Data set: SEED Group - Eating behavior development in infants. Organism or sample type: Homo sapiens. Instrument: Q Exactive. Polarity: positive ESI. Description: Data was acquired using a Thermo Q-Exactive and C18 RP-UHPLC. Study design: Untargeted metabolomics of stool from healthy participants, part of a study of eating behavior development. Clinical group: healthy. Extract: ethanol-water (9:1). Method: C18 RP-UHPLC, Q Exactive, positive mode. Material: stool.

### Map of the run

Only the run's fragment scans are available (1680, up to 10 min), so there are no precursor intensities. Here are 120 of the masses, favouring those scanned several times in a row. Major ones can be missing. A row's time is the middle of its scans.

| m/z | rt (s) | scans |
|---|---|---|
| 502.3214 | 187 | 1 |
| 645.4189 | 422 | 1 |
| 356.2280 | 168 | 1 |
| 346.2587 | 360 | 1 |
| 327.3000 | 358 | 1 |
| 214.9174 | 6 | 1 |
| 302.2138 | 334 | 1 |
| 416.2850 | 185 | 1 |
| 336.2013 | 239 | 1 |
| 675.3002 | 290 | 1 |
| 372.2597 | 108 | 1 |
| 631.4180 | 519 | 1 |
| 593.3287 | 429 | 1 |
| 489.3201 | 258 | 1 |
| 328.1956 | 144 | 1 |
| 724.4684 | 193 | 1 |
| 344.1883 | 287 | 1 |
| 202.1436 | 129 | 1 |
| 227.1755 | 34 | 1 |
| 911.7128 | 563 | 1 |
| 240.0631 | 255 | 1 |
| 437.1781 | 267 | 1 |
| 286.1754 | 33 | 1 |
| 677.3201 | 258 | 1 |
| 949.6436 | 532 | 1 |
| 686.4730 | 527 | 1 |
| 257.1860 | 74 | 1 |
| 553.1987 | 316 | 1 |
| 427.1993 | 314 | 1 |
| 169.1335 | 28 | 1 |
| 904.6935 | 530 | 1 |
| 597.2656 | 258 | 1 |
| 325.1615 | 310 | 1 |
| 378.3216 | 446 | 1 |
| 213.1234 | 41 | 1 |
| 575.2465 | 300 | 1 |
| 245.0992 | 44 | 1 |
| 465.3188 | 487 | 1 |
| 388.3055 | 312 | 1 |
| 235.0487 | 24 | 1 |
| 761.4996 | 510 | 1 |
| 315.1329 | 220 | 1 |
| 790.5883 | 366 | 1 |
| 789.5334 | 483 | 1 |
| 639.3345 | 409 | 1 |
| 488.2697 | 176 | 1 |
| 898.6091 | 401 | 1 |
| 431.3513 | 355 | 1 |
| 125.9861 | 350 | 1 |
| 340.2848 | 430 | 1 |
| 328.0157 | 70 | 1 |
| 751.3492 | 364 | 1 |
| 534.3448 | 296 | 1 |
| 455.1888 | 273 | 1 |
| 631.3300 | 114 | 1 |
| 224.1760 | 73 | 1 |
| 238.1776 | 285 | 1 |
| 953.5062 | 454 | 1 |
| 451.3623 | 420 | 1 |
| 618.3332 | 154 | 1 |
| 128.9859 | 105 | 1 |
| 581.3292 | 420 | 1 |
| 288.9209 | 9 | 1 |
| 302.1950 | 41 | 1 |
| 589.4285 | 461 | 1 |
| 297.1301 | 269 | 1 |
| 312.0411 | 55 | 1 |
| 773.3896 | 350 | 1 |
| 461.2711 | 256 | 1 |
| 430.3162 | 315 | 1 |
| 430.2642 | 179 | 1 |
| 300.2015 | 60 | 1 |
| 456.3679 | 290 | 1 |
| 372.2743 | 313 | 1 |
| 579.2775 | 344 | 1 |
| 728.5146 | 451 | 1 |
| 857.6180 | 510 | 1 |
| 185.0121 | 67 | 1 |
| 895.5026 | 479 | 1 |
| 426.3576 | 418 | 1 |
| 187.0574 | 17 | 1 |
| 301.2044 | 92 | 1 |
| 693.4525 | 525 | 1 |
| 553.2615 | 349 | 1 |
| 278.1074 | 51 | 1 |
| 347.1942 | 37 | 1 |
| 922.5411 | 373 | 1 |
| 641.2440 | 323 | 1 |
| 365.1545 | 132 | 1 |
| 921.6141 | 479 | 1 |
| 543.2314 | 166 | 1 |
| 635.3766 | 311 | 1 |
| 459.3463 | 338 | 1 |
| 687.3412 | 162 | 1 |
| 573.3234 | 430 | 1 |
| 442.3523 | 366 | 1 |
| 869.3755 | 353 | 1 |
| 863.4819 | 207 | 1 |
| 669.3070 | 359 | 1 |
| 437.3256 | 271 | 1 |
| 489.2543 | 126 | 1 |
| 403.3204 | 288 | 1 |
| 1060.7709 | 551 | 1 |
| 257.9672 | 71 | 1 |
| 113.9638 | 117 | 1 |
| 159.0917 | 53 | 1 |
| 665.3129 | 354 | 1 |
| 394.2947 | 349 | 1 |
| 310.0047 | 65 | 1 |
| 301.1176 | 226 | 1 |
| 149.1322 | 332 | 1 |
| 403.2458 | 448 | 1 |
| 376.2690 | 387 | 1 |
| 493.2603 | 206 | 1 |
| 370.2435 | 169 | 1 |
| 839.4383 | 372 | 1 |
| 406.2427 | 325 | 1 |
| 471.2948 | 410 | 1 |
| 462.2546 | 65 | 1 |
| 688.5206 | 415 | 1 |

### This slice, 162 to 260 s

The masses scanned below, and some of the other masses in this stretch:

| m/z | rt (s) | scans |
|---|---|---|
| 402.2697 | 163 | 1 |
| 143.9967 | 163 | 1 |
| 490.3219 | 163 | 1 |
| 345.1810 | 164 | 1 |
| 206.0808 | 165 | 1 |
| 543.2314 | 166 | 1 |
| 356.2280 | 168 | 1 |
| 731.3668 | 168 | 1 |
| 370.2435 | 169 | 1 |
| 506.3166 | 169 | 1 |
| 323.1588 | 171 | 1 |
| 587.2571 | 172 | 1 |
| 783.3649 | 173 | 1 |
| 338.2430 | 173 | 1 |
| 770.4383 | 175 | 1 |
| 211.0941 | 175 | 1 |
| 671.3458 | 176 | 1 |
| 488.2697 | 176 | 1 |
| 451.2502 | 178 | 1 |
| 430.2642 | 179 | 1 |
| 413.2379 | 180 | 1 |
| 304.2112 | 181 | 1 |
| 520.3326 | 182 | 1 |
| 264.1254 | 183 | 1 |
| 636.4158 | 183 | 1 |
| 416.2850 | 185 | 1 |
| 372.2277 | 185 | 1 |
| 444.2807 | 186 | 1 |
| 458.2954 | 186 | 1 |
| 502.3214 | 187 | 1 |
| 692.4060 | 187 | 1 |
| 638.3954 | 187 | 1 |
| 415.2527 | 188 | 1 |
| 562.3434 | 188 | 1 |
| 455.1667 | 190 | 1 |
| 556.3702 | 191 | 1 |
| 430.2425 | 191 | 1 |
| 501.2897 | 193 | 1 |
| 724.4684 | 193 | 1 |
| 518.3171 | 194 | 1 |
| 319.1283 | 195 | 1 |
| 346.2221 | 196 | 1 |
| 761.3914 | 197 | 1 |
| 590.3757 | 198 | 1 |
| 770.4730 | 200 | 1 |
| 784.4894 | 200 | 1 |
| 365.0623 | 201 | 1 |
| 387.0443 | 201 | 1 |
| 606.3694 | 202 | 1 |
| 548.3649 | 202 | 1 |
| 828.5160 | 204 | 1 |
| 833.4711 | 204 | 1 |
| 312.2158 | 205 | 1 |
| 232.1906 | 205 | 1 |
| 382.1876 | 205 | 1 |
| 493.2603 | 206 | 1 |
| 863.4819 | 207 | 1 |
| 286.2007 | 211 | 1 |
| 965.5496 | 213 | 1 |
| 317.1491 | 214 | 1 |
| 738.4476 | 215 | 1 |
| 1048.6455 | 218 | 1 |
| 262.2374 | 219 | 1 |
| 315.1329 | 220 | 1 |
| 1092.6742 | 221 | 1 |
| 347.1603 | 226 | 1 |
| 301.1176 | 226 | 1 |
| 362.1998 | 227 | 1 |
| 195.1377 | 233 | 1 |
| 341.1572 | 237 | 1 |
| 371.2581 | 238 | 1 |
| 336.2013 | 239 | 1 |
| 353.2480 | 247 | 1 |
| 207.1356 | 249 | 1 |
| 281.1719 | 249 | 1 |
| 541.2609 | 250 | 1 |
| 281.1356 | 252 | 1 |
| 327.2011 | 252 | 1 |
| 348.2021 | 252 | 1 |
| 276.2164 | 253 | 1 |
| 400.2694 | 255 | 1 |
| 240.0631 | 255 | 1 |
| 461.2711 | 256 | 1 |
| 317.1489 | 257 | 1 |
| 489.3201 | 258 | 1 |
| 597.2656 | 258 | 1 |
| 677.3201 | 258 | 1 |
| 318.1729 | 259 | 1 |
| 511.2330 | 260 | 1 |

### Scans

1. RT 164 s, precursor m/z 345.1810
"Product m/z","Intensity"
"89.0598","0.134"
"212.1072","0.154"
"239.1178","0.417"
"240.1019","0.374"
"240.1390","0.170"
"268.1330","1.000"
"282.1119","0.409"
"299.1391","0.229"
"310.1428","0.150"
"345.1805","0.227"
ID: Ion formula C19H25N2O4+; adduct and structure open. Estimated probability 0.98.
Peak assignments: 212.1072 = C14H14NO+; 239.1178 = C15H15N2O+; 240.1019 = C15H14NO2+; 240.1390 = C16H18NO+; 268.1330 = C17H18NO2+ (loss of C2H7NO2); 282.1119 = C17H16NO3+; 299.1391 = C17H19N2O3+ (loss of C2H6O); 310.1428 = C19H20NO3+ (loss of H2O + NH3); 345.1805 = precursor

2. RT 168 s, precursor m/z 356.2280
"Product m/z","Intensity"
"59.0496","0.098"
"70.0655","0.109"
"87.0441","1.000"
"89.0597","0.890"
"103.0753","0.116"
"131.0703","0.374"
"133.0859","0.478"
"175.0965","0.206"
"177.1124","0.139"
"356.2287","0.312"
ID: C15H34NO8+; most likely C15H30O8 as [M+NH4]+. No structure assigned. Estimated probability 0.91.
Ranked candidates for C15H30O8 [M+NH4]+: COCCOCCOCCOCCOCCOCCC(=O)OC (0.40); COCCOCCOCCOCCOCCOCCOCC=O (0.04); none of these (0.56)
Peak assignments: 59.0496 = C3H7O+; 87.0441 = C4H7O2+; 89.0597 = C4H9O2+; 103.0753 = C5H11O2+; 131.0703 = C6H11O3+; 175.0965 = C8H15O4+; 177.1124 = C8H17O4+; 356.2287 = precursor

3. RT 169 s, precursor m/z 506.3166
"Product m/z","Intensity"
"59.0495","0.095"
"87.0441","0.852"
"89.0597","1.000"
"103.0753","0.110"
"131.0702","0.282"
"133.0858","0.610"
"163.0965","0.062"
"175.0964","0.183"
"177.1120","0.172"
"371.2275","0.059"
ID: Level 3: related to the [M+NH4]+ ion of undecaethylene glycol, OCCOCCOCCOCCOCCOCCOCCOCCOCCOCCOCCO, with -CH2 (-14.0157 Da). Ion C21H48NO12+, neutral C21H44O12. The scaffold is a hypothesis.
Peak assignments: 59.0495 = C3H7O+; 87.0441 = C4H7O2+; 89.0597 = C4H9O2+; 131.0702 = C6H11O3+; 163.0965 = C7H15O4+; 175.0964 = C8H15O4+; 177.1120 = C8H17O4+

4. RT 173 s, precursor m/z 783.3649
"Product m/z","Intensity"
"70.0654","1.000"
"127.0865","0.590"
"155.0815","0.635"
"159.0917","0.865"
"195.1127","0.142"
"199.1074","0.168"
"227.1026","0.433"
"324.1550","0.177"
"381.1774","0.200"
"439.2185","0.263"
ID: C37H51N8O11+; most likely C37H50N8O11 as [M+H]+. No structure assigned. Estimated probability 0.97.
Peak assignments: 70.0654 = C4H8N+; 127.0865 = C6H11N2O+; 155.0815 = C7H11N2O2+; 159.0917 = C10H11N2+; 195.1127 = C10H15N2O2+; 199.1074 = C9H15N2O3+; 227.1026 = C10H15N2O4+; 324.1550 = C15H22N3O5+

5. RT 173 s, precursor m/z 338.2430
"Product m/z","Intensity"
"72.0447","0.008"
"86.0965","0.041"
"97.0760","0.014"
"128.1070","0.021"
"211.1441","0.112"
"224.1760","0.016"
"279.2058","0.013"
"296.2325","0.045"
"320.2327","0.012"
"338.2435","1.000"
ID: C18H32N3O3+; most likely C18H31N3O3 as [M+H]+. No structure assigned. Estimated probability 0.86.
Peak assignments: 72.0447 = C3H6NO+; 86.0965 = C5H12N+; 97.0760 = C5H9N2+; 128.1070 = C7H14NO+; 211.1441 = C11H19N2O2+; 224.1760 = C12H22N3O+; 279.2058 = C16H27N2O2+ (loss of C2H5NO); 296.2325 = C16H30N3O2+ (loss of C2H2O); 320.2327 = C18H30N3O2+ (loss of H2O); 338.2435 = precursor

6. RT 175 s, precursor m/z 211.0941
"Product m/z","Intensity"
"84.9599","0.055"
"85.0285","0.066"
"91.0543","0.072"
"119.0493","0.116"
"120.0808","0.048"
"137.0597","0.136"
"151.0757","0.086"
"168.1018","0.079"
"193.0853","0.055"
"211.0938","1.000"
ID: By mass alone: 120.0808 C8H10N+, 85.0285 C4H5O2+. Often a marker: 120.0808 (phenylalanine immonium); isomers are possible. Formula: undetermined. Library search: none.

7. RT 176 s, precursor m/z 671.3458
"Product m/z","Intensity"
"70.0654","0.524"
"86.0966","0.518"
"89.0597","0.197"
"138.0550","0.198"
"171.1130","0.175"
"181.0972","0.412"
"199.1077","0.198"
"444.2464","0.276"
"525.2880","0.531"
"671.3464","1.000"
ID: Mass differences fit C6H10O4 to 525.2880. By mass alone: 171.1130 C8H15N2O2+, 138.0550 C7H8NO2+, 89.0597 C4H9O2+, 86.0966 C5H12N+, 70.0654 C4H8N+. Often a marker: 89.0597 (polyethylene glycol unit), 86.0966 (leucine or isoleucine immonium), 70.0654 (proline immonium); isomers are possible. Formula: undetermined. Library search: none.

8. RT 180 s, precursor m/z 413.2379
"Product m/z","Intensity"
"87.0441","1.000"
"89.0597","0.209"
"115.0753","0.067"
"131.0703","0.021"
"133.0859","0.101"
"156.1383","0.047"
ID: C18H37O10+; most likely C18H36O10 as [M+H]+. No structure assigned. Estimated probability 0.97.
Ranked candidates for C18H36O10 [M+H]+: CC(=O)OCCOCCOCCOCCOCCOCCOCCOCCO (in silico) (0.15); OCCOCCOCCOC=COCCOCCOCCOCCOCCO (0.08); COC(=O)CCOCCOCCOCCOCCOCCOCCOCCO (0.07); none of these (0.70)
Peak assignments: 87.0441 = C4H7O2+; 89.0597 = C4H9O2+; 115.0753 = C6H11O2+

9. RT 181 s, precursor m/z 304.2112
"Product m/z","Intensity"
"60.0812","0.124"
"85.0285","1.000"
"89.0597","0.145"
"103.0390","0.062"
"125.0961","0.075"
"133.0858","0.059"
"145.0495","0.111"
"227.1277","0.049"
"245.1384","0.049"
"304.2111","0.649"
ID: Fragments are those of a acylcarnitine. Mass fits CAR 8:0;O, C15H29NO5, as [M+H]+. The places of the oxygens and of any double bond are not determined.
Peak assignments: 60.0812 = C3H10N+; 85.0285 = C4H5O2+; 89.0597 = C4H9O2+; 103.0390 = C4H7O3+; 125.0961 = C8H13O+; 145.0495 = C6H9O4+; 227.1277 = C12H19O4+; 245.1384 = C12H21O5+ (loss of C3H9N); 304.2111 = precursor

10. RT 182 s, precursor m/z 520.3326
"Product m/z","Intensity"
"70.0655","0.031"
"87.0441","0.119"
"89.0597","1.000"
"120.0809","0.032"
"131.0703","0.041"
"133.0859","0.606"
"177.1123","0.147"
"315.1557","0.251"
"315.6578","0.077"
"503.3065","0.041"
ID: Formula C22H46O12, ion [M+NH4]+. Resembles undecaethylene glycol (OCCOCCOCCOCCOCCOCCOCCOCCOCCOCCOCCO) but not peak for peak; possibly an isomer.
Peak assignments: 87.0441 = C4H7O2+; 89.0597 = C4H9O2+; 131.0703 = C6H11O3+; 177.1123 = C8H17O4+; 503.3065 = C22H47O12+ (loss of NH3)

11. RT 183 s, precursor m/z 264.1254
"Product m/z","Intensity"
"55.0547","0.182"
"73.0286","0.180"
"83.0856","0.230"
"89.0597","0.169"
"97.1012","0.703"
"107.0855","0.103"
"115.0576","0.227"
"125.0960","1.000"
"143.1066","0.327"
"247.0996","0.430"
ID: Ion formula C11H22NO4S+; adduct and structure open. Estimated probability 1.00. Class: Carboxylic acids and derivatives.
Peak assignments: 55.0547 = C4H7+; 73.0286 = C3H5O2+; 83.0856 = C6H11+; 89.0597 = C4H9O2+; 97.1012 = C7H13+; 107.0855 = C8H11+; 115.0576 = C6H11S+; 125.0960 = C8H13O+; 143.1066 = C8H15O2+; 247.0996 = C11H19O4S+ (loss of NH3)

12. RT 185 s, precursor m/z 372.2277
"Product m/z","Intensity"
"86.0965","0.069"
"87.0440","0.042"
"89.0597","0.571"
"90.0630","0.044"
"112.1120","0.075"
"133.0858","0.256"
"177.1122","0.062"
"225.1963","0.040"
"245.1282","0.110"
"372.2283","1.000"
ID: By mass alone: 112.1120 C7H14N+, 89.0597 C4H9O2+, 87.0440 C4H7O2+, 86.0965 C5H12N+. Often a marker: 89.0597 (polyethylene glycol unit); isomers are possible. Formula: undetermined. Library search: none.

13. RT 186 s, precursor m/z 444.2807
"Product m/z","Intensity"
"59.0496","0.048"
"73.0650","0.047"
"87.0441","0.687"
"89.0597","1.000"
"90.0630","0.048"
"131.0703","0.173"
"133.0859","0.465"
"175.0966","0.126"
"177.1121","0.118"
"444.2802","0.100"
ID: C19H42NO10+; most likely C19H38O10 as [M+NH4]+. No structure assigned. Estimated probability 0.92.
Ranked candidates for C19H38O10 [M+NH4]+: COCCOCCOCCOCCOCCOCCOCCOCCC(=O)OC (0.14); OCCOCCOCCOCCOCCOCCOCCOCCOCC1CO1 (0.05); none of these (0.81)
Peak assignments: 59.0496 = C3H7O+; 73.0650 = C4H9O+; 87.0441 = C4H7O2+; 89.0597 = C4H9O2+; 131.0703 = C6H11O3+; 175.0966 = C8H15O4+; 177.1121 = C8H17O4+; 444.2802 = precursor

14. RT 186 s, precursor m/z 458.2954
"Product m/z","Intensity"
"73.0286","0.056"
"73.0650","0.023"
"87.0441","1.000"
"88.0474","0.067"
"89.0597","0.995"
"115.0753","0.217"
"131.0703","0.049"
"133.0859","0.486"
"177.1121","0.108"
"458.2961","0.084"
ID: C20H44NO10+; most likely C20H40O10 as [M+NH4]+. No structure assigned. Estimated probability 0.91.
Ranked candidates: 1,4,7,10,13,16,19,22,25,28-decaoxacyclotriacontane, C1COCCOCCOCCOCCOCCOCCOCCOCCOCCO1 as [M+NH4]+ (0.15); NCCOCCOCCOCCOCCOCCOCCOCCOCCOCCO as [M+H]+ (0.11); C=COCCOCCOCCOCCOCCOCCOCCOCCOCCO as [M+NH4]+ (in silico) (0.08); none of these (0.66)
Peak assignments: 73.0286 = C3H5O2+; 87.0441 = C4H7O2+; 89.0597 = C4H9O2+; 115.0753 = C6H11O2+; 131.0703 = C6H11O3+; 177.1121 = C8H17O4+; 458.2961 = precursor

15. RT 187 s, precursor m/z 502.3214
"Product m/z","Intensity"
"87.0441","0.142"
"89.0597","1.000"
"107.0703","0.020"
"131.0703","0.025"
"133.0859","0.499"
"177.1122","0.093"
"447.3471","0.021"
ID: Ion formula C22H48NO11+; adduct and structure open. Estimated probability 1.00.
Ranked candidates: NCCOCCOCCOCCOCCOCCOCCOCCOCCOCCOCCO as [M+H]+ (0.14); C=COCCOCCOCCOCCOCCOCCOCCOCCOCCOCCO as [M+NH4]+ (0.14); 1,4,7,10,13,16,19,22,25,28,31-undecaoxacyclotritriacontane, C1COCCOCCOCCOCCOCCOCCOCCOCCOCCOCCO1 as [M+NH4]+ (0.06); CC(C)(C)OC(=O)COCCOCCOCCOCCOCCOCCOCCOCCO as [M+NH4]+ (0.03); none of these (0.63)
Peak assignments: 87.0441 = C4H7O2+; 89.0597 = C4H9O2+; 177.1122 = C8H17O4+

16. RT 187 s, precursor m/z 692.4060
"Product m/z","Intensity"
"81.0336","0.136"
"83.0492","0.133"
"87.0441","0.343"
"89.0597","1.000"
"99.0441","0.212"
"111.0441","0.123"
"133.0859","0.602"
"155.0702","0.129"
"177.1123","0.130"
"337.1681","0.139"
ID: C30H62NO16+; most likely C30H58O16 as [M+NH4]+. No structure assigned. Estimated probability 0.92.
Ranked candidates for C30H58O16 [M+NH4]+: OCCOCCOCCOCCOCCOCCOC1COC2C(OCCOCCOCCOCCOCCOCCO)COC12 (in silico) (0.13); O=C(O)CCCCC(=O)OCCOCCOCCOCCOCCOCCOCCOCCOCCOCCOCCOCCO (0.05); O=C(CCCCC(=O)OCCOCCOCCOCCOCCOCCO)OCCOCCOCCOCCOCCOCCO (in silico) (0.03); none of these (0.79)
Peak assignments: 81.0336 = C5H5O+; 83.0492 = C5H7O+; 87.0441 = C4H7O2+; 89.0597 = C4H9O2+; 99.0441 = C5H7O2+; 111.0441 = C6H7O2+; 155.0702 = C8H11O3+; 177.1123 = C8H17O4+; 337.1681 = C21H23NO3+•

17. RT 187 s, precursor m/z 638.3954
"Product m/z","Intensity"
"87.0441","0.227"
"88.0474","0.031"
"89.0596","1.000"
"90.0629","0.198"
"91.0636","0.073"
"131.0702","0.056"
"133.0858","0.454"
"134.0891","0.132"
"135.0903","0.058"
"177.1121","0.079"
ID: C27H60NO15+; most likely C27H56O15 as [M+NH4]+. No structure assigned. Estimated probability 0.91.
Ranked candidates for C27H56O15 [M+NH4]+: OCCOCCOCCOCCOCCOCCOCCOCCOCCOCCOCCOCOCCOCCO (0.11); OCCOCCOCCOCCOCCOCCOCC(O)COCCOCCOCCOCCOCCOCCO (in silico) (0.10); none of these (0.79)
Peak assignments: 87.0441 = C4H7O2+; 89.0596 = C4H9O2+; 131.0702 = C6H11O3+; 177.1121 = C8H17O4+

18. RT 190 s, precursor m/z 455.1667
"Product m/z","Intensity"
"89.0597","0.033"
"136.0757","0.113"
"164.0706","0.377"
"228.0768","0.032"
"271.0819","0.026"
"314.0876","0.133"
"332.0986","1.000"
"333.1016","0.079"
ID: Formula C21H22N6O6 ([M+H]+), rings plus double bonds: 14. No structure assigned.
Peak assignments: 136.0757 = C8H10NO+; 164.0706 = C9H10NO2+; 314.0876 = C14H12N5O4+; 332.0986 = C14H14N5O5+

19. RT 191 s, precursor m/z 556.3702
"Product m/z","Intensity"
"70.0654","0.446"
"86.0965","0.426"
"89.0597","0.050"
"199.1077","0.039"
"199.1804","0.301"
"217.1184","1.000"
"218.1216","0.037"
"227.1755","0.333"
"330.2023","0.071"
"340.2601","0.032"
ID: C27H50N5O7+; most likely C27H49N5O7 as [M+H]+. No structure assigned. Estimated probability 0.96. Class: Polypeptides.
Peak assignments: 70.0654 = C4H8N+; 86.0965 = C5H12N+; 199.1804 = C11H23N2O+; 217.1184 = C9H17N2O4+; 227.1755 = C12H23N2O2+; 330.2023 = C15H28N3O5+

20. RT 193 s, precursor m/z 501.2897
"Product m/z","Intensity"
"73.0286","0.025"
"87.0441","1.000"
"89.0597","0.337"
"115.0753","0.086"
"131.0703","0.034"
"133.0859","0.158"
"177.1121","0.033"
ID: Ion formula C22H45O12+; adduct and structure open. Estimated probability 0.95.
Peak assignments: 87.0441 = C4H7O2+; 89.0597 = C4H9O2+; 115.0753 = C6H11O2+

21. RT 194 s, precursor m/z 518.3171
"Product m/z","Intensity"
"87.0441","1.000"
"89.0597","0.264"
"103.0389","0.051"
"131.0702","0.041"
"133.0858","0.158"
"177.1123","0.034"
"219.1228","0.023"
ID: Level 3: related to the [M+NH4]+ ion of undecaethylene glycol, OCCOCCOCCOCCOCCOCCOCCOCCOCCOCCOCCO, with -H2 (-2.0157 Da). Formula C22H44O12, [M+NH4]+. The scaffold is a hypothesis.
Peak assignments: 87.0441 = C4H7O2+; 89.0597 = C4H9O2+; 131.0702 = C6H11O3+; 177.1123 = C8H17O4+; 219.1228 = C10H19O5+

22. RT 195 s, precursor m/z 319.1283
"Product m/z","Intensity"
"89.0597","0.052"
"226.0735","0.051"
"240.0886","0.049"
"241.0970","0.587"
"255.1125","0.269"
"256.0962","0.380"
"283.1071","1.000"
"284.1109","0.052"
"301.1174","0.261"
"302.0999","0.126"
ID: C16H19N2O5+; most likely C16H18N2O5 as [M+H]+. No structure assigned. Estimated probability 0.85.
Ranked candidates for C16H18N2O5 [M+H]+: C=CC1=C(C)C(=O)NC1=CC1(O)NC(=O)C(CCC(=O)O)=C1C (0.16); C=CC1=C(C)C(=O)NC1(O)C=C1NC(=O)C(CCC(=O)O)=C1C (0.15); C=CC1=C(C)C(O)(C=C2NC(=O)C(CCC(=O)O)=C2C)NC1=O (0.12); C=CC1=C(C)C(=CC2(O)NC(=O)C(CCC(=O)O)=C2C)NC1=O (0.12); none of these (0.45)
Peak assignments: 89.0597 = C4H9O2+; 241.0970 = C14H13N2O2+ (loss of C2H6O3); 255.1125 = C15H15N2O2+ (loss of CH2O2 + H2O); 256.0962 = C15H14NO3+ (loss of CH5NO2); 283.1071 = C16H15N2O3+ (loss of 2 H2O); 301.1174 = C16H17N2O4+ (loss of H2O)

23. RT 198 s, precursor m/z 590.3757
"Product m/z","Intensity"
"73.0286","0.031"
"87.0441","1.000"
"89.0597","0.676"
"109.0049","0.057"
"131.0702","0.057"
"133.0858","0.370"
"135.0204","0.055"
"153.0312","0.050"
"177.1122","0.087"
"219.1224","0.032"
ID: C26H56NO13+; most likely C26H52O13 as [M+NH4]+. No structure assigned. Estimated probability 0.92.
Ranked candidates: CC(C)(C)OC(=O)COCCOCCOCCOCCOCCOCCOCCOCCOCCOCCO as [M+NH4]+ (0.19); NCCOCCOCCOCCOCCOCCOCCOCCOCCOCCOCCOCCOCCO as [M+H]+ (0.07); CCOCCOCCOCCOCCOCCOCCOCCOCCOCCOCCOCCC(=O)OC as [M+NH4]+ (0.05); OCCOCCOCCOCCOCCOCCNCCOCCOCCOCCOCCOCCOCCO as [M+H]+ (0.04); C1COCCOCCOCCOCCOCCOCCOCCOCCOCCOCCOCCOCCO1 as [M+NH4]+ (0.04); none of these (0.61)
Peak assignments: 87.0441 = C4H7O2+; 89.0597 = C4H9O2+; 131.0702 = C6H11O3+; 177.1122 = C8H17O4+

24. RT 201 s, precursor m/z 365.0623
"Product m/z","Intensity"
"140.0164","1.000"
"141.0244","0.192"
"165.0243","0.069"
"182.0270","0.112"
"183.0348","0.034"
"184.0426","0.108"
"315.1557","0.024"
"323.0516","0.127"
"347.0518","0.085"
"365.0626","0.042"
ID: C16H17N2O4S2+; most likely C16H16N2O4S2 as [M+H]+. No structure assigned. Estimated probability 0.96. Class: Benzene and substituted derivatives.
Peak assignments: 140.0164 = C6H6NOS+; 141.0244 = C6H7NOS+•; 182.0270 = C8H8NO2S+; 184.0426 = C8H10NO2S+; 323.0516 = C14H15N2O3S2+ (loss of C2H2O); 347.0518 = C16H15N2O3S2+ (loss of H2O); 365.0626 = precursor

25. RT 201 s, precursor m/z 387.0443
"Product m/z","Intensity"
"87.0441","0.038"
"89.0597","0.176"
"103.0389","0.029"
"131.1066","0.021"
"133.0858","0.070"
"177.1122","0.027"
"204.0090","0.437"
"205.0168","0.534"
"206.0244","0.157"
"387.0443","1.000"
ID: Appears at about the same time as scan 24, and together they fit one molecule, C16H16N2O4S2, as [M+H]+ there and [M+Na]+ here. That would make the ion C16H16N2NaO4S2+.
Peak assignments: 87.0441 = C4H7O2+; 103.0389 = C4H7O3+; 387.0443 = precursor

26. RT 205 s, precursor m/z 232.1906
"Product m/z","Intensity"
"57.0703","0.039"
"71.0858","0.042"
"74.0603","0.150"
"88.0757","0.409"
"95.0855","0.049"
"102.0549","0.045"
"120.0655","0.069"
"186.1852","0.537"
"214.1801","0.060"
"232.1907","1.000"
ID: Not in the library, but it fragments like a known compound (CCCCCCCCNC(CO)C(=O)O) offset by +14.0157 = +CH2. Ion C12H26NO3+, neutral C12H25NO3. The formula is firmer than the structure.
Peak assignments: 57.0703 = C4H9+; 71.0858 = C5H11+; 74.0603 = C3H8NO+; 88.0757 = C4H10NO+; 102.0549 = C4H8NO2+; 120.0655 = C4H10NO3+; 186.1852 = C11H24NO+ (loss of CH2O2); 214.1801 = C12H24NO2+ (loss of H2O); 232.1907 = precursor

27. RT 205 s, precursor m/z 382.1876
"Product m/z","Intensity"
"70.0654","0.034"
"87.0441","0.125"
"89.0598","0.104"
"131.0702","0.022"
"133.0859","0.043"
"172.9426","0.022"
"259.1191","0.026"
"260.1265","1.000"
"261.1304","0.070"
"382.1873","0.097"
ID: By mass alone: 89.0598 C4H9O2+, 87.0441 C4H7O2+. Ranked ion formulas (unconfirmed): C19H28NO7+ 0.11. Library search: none.

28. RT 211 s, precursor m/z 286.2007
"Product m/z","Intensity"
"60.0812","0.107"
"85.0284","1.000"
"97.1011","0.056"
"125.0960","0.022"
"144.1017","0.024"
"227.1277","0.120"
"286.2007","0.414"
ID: Ion formula C15H28NO4+; adduct and structure open. Estimated probability 1.00.
Peak assignments: 60.0812 = C3H10N+; 85.0284 = C4H5O2+; 97.1011 = C7H13+; 227.1277 = C12H19O4+ (loss of C3H9N); 286.2007 = precursor

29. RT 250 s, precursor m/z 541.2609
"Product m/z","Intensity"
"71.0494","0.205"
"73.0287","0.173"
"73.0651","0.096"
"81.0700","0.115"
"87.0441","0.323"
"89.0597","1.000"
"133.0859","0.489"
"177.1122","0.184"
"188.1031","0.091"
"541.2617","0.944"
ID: Tentatively undecaethylene glycol, OCCOCCOCCOCCOCCOCCOCCOCCOCCOCCOCCO or a related isomer (C22H46O12, [M+K]+). Estimated probability 0.54.
Ranked candidates for C22H46O12 [M+K]+: undecaethylene glycol, OCCOCCOCCOCCOCCOCCOCCOCCOCCOCCOCCO (0.42); none of these (0.58)
Peak assignments: 71.0494 = C4H7O+; 73.0287 = C3H5O2+; 73.0651 = C4H9O+; 81.0700 = C6H9+; 87.0441 = C4H7O2+; 89.0597 = C4H9O2+; 177.1122 = C8H17O4+; 541.2617 = precursor

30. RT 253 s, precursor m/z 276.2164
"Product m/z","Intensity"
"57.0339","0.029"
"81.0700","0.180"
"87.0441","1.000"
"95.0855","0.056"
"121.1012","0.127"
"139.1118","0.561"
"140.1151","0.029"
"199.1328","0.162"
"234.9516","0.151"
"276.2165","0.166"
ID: Ranked ion formulas (unconfirmed): C14H30NO4+ 0.69. Under C14H30NO4+: assigned ions: 199.1328 C11H19O3+, 139.1118 C9H15O+, 121.1012 C9H13+, 95.0855 C7H11+, 87.0441 C4H7O2+, 81.0700 C6H9+. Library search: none.

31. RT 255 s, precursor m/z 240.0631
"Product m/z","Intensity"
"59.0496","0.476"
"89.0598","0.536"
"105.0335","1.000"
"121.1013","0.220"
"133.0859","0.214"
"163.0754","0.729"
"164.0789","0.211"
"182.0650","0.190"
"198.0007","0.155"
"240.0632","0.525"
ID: C12H11NNaO3+; most likely C12H11NO3 as [M+Na]+. No structure assigned. This ion alone may not settle the call. Estimated probability 0.82.
Peak assignments: 59.0496 = C3H7O+; 105.0335 = C7H5O+; 163.0754 = C10H11O2+ (loss of C2NNaO); 240.0632 = precursor

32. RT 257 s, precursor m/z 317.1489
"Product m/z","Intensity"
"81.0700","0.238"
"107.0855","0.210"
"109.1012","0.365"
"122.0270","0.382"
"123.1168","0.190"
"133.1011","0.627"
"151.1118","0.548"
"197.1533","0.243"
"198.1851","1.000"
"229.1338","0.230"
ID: Ion formula probably C17H21N2O4+. Estimated probability 0.63.
Peak assignments: 81.0700 = C6H9+; 107.0855 = C8H11+; 109.1012 = C8H13+; 123.1168 = C9H15+; 151.1118 = C10H15O+; 229.1338 = C14H17N2O+ (loss of C3H4O3)

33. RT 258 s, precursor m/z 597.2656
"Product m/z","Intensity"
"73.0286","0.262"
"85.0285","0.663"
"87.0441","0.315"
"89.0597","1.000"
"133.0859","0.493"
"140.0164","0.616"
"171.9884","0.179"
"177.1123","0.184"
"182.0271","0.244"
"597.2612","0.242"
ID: By mass alone: 89.0597 C4H9O2+, 87.0441 C4H7O2+, 85.0285 C4H5O2+, 73.0286 C3H5O2+. Often a marker: 89.0597 (polyethylene glycol unit); isomers are possible. Formula: undetermined. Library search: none.

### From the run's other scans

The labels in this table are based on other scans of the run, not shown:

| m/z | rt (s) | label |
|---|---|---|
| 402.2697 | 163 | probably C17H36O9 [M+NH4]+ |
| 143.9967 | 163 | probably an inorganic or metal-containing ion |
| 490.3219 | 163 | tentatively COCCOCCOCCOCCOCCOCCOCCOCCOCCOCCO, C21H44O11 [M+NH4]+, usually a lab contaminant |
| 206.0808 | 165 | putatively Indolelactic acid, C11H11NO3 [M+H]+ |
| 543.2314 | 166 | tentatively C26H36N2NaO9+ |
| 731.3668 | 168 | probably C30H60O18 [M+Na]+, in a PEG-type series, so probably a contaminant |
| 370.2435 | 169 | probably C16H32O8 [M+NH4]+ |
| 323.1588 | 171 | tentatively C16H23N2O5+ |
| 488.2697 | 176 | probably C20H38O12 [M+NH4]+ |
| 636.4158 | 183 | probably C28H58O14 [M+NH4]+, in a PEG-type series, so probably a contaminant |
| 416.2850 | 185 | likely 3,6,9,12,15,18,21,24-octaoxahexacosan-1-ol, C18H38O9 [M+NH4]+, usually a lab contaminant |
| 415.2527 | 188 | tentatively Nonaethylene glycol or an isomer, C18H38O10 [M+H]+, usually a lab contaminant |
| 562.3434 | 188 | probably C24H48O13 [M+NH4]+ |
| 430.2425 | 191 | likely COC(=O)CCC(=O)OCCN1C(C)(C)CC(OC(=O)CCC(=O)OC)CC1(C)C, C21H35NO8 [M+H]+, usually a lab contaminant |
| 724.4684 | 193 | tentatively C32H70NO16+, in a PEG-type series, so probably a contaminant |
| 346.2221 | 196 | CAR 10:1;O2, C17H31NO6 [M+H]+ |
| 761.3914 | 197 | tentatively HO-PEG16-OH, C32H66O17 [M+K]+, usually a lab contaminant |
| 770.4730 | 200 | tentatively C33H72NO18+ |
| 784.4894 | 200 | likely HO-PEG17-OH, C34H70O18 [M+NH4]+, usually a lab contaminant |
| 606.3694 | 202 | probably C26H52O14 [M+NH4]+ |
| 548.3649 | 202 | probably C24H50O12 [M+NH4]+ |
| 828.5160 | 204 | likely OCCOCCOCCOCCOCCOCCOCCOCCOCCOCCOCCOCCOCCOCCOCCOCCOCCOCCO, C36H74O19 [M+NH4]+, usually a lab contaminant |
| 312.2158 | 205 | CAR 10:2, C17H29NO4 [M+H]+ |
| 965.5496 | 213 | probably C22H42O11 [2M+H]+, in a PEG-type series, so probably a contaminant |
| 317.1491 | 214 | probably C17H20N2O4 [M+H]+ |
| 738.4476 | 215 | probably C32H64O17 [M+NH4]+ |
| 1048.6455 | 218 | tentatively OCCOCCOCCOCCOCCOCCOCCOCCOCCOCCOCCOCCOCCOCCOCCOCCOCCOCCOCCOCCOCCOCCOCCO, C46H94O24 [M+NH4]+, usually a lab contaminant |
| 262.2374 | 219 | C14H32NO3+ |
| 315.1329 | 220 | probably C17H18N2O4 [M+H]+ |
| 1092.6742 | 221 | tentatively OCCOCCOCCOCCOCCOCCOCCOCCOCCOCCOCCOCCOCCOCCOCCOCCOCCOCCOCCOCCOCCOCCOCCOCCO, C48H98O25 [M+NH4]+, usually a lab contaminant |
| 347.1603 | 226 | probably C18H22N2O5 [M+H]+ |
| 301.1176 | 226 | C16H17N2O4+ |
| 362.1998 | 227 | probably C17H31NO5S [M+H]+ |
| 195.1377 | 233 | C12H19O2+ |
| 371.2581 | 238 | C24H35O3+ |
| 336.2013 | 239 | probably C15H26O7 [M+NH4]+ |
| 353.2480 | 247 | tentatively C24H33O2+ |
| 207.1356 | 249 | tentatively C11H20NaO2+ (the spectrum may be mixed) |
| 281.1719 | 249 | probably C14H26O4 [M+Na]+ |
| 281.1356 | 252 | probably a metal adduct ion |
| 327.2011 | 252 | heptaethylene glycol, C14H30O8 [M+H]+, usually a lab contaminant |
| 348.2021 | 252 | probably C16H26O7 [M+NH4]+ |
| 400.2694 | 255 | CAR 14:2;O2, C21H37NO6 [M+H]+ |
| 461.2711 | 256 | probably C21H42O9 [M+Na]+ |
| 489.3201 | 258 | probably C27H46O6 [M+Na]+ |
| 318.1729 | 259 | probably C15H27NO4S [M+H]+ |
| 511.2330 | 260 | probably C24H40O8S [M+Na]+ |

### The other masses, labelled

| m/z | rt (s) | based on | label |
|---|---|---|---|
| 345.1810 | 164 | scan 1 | C19H25N2O4+ |
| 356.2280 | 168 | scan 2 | probably C15H30O8 [M+NH4]+ |
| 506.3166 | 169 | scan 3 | probably C21H44O12 [M+NH4]+ |
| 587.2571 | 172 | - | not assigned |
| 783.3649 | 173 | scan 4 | probably C37H50N8O11 [M+H]+ |
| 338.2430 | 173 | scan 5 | probably C18H31N3O3 [M+H]+ |
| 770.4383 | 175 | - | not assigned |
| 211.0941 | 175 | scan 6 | not assigned |
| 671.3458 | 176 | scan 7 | not assigned |
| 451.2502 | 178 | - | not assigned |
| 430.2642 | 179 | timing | probably [M+NH4]+ of the molecule that gives 413.2379 (C18H36O10) |
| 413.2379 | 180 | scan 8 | probably C18H36O10 [M+H]+ |
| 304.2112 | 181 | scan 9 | CAR 8:0;O, C15H29NO5 [M+H]+ |
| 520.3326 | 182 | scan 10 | tentatively undecaethylene glycol or an isomer, C22H46O12 [M+NH4]+, usually a lab contaminant |
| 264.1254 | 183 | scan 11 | C11H22NO4S+ |
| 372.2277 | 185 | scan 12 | not assigned |
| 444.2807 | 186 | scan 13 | probably C19H38O10 [M+NH4]+ |
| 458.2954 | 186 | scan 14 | probably C20H40O10 [M+NH4]+ |
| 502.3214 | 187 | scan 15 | C22H48NO11+ |
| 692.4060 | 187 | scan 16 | probably C30H58O16 [M+NH4]+ |
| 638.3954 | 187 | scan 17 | probably C27H56O15 [M+NH4]+ |
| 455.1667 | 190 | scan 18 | probably C21H22N6O6 [M+H]+ |
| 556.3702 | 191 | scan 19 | probably C27H49N5O7 [M+H]+ |
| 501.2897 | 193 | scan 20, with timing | probably [M+H]+ of the molecule that gives 518.3171 (C22H44O12) |
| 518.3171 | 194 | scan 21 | probably C22H44O12 [M+NH4]+ |
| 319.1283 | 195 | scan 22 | probably C16H18N2O5 [M+H]+ |
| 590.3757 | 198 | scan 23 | probably C26H52O13 [M+NH4]+ |
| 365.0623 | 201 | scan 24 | probably C16H16N2O4S2 [M+H]+ |
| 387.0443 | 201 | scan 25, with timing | probably [M+Na]+ of the molecule that gives 365.0623 (C16H16N2O4S2) |
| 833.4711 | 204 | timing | probably [M+Na]+ of the molecule that gives 828.5160 (C36H74O19), usually a lab contaminant |
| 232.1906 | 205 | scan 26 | C12H26NO3+ |
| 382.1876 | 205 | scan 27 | not assigned |
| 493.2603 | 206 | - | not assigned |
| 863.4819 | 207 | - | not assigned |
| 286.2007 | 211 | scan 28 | C15H28NO4+ |
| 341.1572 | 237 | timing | probably [M+Na]+ of the molecule that gives 336.2013 (C15H26O7) |
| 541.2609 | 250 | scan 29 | tentatively undecaethylene glycol or an isomer, C22H46O12 [M+K]+, usually a lab contaminant |
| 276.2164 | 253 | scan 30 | not assigned |
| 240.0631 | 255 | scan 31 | probably C12H11NO3 [M+Na]+ |
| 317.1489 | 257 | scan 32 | tentatively C17H21N2O4+ |
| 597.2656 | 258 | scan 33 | not assigned |
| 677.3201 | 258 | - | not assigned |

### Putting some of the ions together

- At 180 s, 2 masses probably come from one molecule, C18H36O10: 413.2379 [M+H]+ and 430.2642 [M+NH4]+.
- At 194 s, 2 masses probably come from one molecule, C22H44O12: 518.3171 [M+NH4]+ and 501.2897 [M+H]+.
- At 201 s, 2 masses probably come from one molecule, C16H16N2O4S2: 365.0623 [M+H]+ and 387.0443 [M+Na]+.
- At 204 s, 2 masses probably come from one molecule, likely OCCOCCOCCOCCOCCOCCOCCOCCOCCOCCOCCOCCOCCOCCOCCOCCOCCOCCO (C36H74O19), usually a lab contaminant: 828.5160 [M+NH4]+ and 833.4711 [M+Na]+.
- At 239 s, 2 masses probably come from one molecule, C15H26O7: 336.2013 [M+NH4]+ and 341.1572 [M+Na]+.